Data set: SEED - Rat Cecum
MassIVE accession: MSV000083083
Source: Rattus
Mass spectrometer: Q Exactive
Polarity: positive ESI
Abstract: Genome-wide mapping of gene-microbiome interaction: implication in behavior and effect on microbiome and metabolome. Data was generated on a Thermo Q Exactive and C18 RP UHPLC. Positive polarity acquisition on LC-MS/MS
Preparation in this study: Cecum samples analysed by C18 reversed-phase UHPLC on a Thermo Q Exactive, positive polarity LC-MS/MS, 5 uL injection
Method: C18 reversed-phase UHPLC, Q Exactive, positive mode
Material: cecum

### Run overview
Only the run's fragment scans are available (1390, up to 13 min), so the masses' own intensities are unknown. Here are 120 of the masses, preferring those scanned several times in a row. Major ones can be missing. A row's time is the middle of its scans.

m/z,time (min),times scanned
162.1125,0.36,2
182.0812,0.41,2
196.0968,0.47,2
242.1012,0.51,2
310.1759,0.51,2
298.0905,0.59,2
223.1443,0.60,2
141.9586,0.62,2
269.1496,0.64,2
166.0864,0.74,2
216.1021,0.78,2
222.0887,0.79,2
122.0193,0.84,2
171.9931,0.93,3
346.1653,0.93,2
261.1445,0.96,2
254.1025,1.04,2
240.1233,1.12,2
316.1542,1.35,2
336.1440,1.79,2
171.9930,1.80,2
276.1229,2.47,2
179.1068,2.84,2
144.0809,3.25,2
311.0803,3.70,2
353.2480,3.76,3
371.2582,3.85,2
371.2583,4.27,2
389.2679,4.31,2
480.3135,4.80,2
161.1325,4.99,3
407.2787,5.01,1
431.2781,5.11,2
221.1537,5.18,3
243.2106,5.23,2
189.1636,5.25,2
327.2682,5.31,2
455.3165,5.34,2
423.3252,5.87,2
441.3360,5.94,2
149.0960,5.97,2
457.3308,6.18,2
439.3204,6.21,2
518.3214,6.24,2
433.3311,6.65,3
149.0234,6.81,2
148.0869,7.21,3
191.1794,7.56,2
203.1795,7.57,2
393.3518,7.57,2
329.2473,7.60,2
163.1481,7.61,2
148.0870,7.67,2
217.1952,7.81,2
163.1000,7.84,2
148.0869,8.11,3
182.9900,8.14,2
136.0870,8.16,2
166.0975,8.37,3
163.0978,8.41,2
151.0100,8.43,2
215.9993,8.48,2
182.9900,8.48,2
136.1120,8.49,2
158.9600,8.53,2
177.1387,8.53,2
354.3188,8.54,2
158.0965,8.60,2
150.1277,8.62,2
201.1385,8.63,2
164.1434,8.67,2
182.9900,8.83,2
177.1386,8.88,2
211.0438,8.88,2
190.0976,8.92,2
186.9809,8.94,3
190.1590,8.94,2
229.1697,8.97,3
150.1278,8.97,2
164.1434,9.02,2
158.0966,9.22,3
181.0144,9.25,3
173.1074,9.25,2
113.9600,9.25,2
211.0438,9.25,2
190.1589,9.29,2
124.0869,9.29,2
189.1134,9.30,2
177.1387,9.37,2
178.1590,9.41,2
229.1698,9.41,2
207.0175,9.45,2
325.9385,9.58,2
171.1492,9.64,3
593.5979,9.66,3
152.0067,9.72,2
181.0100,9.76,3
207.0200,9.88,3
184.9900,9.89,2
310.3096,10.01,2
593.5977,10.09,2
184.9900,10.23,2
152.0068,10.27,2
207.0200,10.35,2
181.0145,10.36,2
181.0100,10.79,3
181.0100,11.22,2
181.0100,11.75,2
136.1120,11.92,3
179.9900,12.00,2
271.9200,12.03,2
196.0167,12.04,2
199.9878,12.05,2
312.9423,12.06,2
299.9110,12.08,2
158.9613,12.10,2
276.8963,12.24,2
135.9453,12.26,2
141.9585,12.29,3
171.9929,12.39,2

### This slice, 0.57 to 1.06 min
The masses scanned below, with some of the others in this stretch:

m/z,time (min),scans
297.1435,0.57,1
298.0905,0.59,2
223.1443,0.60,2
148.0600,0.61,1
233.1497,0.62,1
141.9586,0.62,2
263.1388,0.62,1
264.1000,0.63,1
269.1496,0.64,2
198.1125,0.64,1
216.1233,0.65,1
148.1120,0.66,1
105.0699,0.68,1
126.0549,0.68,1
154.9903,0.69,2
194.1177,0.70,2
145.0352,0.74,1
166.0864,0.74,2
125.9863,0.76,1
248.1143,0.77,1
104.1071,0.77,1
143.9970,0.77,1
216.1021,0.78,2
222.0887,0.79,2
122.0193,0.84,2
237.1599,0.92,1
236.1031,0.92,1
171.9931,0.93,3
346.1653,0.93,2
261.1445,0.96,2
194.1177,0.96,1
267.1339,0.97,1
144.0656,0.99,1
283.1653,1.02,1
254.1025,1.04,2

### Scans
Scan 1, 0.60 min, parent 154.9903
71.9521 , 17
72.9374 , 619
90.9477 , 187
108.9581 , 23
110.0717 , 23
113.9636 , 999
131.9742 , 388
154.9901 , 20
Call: Likely inorganic or metal-containing ion. Estimated probability 0.80.

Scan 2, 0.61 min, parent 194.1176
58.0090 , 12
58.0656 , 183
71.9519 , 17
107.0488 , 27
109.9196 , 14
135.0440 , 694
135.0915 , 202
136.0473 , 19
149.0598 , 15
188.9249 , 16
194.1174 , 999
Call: Neutral losses: C3H9N to 135.0440. Tentatively (4-carboxyphenyl)methyl-trimethylazanium, C[N+](C)(C)Cc1ccc(C(=O)O)cc1 (C11H16NO2, [M]+). Estimated probability 0.56.
Possible structures for C11H16NO2 [M]+ (probability):
(4-carboxyphenyl)methyl-trimethylazanium, C[N+](C)(C)Cc1ccc(C(=O)O)cc1, p=0.56
(3-carboxyphenyl)methyl-trimethylazanium, C[N+](C)(C)Cc1cccc(C(=O)O)c1, p=0.06
other, p=0.38

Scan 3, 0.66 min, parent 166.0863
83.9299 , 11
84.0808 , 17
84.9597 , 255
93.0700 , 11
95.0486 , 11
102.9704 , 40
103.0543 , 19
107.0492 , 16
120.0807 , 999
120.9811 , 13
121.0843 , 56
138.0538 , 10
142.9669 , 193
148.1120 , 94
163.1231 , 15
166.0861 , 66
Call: Neutral losses: CH2O2 to 120.0807. C9H12NO2+; most likely C9H11NO2 as [M+H]+. No structure assigned. This scan alone may not settle the call. Estimated probability 0.74.
Possible structures for C9H11NO2 [M+H]+ (probability):
Phenylalanine, NC(Cc1ccccc1)C(=O)O, p=0.29
other, p=0.71

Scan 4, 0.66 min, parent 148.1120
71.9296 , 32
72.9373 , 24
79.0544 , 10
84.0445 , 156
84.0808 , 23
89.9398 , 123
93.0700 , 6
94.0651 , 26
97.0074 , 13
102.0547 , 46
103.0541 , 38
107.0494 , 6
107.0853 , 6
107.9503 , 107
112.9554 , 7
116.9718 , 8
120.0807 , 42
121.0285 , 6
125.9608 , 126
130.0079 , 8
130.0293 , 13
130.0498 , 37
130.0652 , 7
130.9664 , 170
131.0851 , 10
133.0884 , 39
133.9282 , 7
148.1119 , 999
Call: Neutral losses: C2H4 to 120.0807, C2H7N to 103.0541. Tentative composition C10H14N+. This ion alone may not settle the call.

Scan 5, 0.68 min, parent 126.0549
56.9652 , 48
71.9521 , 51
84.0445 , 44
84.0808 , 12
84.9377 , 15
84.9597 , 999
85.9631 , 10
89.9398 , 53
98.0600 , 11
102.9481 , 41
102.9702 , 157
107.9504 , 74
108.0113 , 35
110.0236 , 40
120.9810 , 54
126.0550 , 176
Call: The ion is C6H8NO2+. This scan alone may not settle the call. Much of the strong signal is not assigned to this ion.

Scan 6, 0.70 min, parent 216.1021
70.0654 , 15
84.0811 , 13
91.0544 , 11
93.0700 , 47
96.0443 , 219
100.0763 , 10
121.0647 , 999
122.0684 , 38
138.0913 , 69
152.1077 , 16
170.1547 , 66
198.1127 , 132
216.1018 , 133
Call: Tentative composition C13H14NO2+. Estimated probability 0.88.

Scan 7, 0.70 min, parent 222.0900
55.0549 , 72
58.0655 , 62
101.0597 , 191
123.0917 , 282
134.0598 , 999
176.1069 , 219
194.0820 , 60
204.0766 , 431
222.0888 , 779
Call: Fragments with one fitting formula: 101.0597 C5H9O2+, 58.0655 C3H8N+, 55.0549 C4H7+.

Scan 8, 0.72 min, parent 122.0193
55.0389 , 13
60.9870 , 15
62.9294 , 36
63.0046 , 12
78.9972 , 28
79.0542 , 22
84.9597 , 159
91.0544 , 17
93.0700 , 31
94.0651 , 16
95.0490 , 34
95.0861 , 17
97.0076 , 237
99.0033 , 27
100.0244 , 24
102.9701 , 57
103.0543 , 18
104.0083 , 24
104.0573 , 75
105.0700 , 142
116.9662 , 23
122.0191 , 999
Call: Neutral losses: H2O to 104.0083.

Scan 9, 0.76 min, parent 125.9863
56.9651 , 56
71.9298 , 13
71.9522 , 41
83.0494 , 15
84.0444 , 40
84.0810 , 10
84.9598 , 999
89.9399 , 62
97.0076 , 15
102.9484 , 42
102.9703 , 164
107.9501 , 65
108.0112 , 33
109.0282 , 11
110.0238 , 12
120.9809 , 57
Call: Likely inorganic or metal-containing ion. Estimated probability 0.80.

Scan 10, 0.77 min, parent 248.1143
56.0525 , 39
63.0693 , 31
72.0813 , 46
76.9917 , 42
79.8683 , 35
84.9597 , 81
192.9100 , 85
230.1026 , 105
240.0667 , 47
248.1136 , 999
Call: Tentative composition C11H14N5O2+. This scan alone may not settle the call.

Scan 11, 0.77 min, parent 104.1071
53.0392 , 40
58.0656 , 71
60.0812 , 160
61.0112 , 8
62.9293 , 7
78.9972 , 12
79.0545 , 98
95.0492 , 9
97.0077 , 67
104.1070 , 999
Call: Neutral losses: C2H6O to 58.0656. Likely Choline, C[N+](C)(C)CCO (C5H14NO, [M]+). Estimated probability 0.86. Likely class: Organonitrogen compounds.
Possible structures for C5H14NO [M]+ (probability):
Choline, C[N+](C)(C)CCO, p=0.86
other, p=0.14

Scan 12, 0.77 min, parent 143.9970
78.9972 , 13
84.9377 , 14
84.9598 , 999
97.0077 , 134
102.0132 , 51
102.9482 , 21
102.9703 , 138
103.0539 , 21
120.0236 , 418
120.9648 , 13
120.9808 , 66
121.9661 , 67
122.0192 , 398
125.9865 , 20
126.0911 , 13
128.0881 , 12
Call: Likely inorganic or metal-containing ion. This scan alone may not settle the call. Estimated probability 0.77.

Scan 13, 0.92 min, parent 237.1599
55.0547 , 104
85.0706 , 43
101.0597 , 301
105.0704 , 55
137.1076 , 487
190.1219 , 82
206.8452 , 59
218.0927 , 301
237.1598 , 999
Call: The ion is C13H21N2O2+. This scan alone may not settle the call. Estimated probability 0.93.

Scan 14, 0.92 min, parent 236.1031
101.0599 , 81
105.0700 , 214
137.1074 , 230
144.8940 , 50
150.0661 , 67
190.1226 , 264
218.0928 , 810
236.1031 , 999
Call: Neutral losses: H2O to 218.0928. Tentative composition C11H14N3O3+. Estimated probability 0.73.

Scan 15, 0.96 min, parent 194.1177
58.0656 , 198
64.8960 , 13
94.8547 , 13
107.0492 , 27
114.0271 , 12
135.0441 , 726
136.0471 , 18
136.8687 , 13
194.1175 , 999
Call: Neutral losses: C3H9N to 135.0441. Tentatively (4-carboxyphenyl)methyl-trimethylazanium, C[N+](C)(C)Cc1ccc(C(=O)O)cc1 (C11H16NO2, [M]+). Estimated probability 0.58.
Possible structures for C11H16NO2 [M]+ (probability):
(4-carboxyphenyl)methyl-trimethylazanium, C[N+](C)(C)Cc1ccc(C(=O)O)cc1, p=0.58
(3-carboxyphenyl)methyl-trimethylazanium, C[N+](C)(C)Cc1cccc(C(=O)O)c1, p=0.06
other, p=0.36

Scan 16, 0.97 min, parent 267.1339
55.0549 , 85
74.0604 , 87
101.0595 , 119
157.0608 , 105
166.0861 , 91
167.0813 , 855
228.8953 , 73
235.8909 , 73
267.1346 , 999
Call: C13H19N2O4+; most likely C13H18N2O4 as [M+H]+. No structure assigned. Estimated probability 0.91. Likely class: Carboxylic acids and derivatives. This scan alone may not settle the call.

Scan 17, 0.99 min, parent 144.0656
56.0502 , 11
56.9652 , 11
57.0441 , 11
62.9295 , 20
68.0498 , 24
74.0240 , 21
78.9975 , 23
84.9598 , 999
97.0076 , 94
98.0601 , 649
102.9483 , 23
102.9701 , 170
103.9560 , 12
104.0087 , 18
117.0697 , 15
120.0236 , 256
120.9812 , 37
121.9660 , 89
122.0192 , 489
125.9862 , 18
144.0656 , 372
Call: Neutral losses: CH2O2 to 98.0601. Tentative composition C6H10NO3+. The call may need more than this one scan. Much of the strong signal is not assigned to this ion.

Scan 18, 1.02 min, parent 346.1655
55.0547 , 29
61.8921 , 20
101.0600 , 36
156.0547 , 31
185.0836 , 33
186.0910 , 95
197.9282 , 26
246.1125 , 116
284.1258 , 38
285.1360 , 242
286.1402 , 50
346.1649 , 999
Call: Tentative composition C19H24NO5+. This scan alone may not settle the call. Estimated probability 0.77.

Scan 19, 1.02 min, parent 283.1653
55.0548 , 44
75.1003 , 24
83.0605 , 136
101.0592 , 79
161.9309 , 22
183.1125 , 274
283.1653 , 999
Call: Tentative composition C14H23N2O4+. Estimated probability 0.62.
Possible structures for C14H23N2O4 [M]+ (probability):
Cc1n(CCCCC(=O)O)cc[n+]1CCCCC(=O)O (in silico), p=0.16
other, p=0.84

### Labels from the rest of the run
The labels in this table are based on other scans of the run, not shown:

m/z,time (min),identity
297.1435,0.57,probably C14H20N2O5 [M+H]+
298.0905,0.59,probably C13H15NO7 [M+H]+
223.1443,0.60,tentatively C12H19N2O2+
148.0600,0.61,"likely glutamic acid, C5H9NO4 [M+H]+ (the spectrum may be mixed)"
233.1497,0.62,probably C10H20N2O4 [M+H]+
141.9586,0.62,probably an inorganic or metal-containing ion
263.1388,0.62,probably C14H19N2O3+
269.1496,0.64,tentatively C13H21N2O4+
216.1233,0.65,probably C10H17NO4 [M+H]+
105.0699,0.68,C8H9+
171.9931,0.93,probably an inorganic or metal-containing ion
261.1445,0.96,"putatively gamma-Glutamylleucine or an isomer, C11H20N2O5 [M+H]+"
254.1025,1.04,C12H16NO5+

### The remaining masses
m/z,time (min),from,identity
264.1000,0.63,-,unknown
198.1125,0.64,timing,probably [M+H-H2O]+ of the molecule that gives 216.1233 (C10H17NO4)
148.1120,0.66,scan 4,tentatively C10H14N+
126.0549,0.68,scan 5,probably C6H8NO2+ (the spectrum may be mixed)
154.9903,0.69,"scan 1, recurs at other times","probably an inorganic or metal-containing ion (perhaps background, or a peak's tail)"
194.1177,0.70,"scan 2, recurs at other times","tentatively (4-carboxyphenyl)methyl-trimethylazanium, C11H16NO2 [M]+, usually a lab contaminant (perhaps background, or a peak's tail)"
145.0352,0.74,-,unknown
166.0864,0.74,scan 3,probably C9H11NO2 [M+H]+
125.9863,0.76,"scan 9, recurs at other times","probably an inorganic or metal-containing ion (perhaps background, or a peak's tail)"
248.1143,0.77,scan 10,tentatively C11H14N5O2+
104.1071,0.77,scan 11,"likely Choline, C5H14NO [M]+"
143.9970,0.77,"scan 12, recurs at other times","probably an inorganic or metal-containing ion (perhaps background, or a peak's tail)"
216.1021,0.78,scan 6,tentatively C13H14NO2+
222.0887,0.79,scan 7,unknown
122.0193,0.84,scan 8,unknown
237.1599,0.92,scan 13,probably C13H21N2O2+
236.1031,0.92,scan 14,tentatively C11H14N3O3+
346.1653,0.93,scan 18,tentatively C19H24NO5+
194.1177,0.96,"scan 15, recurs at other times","tentatively (4-carboxyphenyl)methyl-trimethylazanium, C11H16NO2 [M]+, usually a lab contaminant (perhaps background, or a peak's tail)"
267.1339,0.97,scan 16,probably C13H18N2O4 [M+H]+
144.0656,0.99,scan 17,tentatively C6H10NO3+ (the spectrum may be mixed)
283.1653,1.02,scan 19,tentatively C14H23N2O4+

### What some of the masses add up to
- At 0.65 min, 2 masses probably come from one molecule, C10H17NO4: 216.1233 [M+H]+ and 198.1125 [M+H-H2O]+.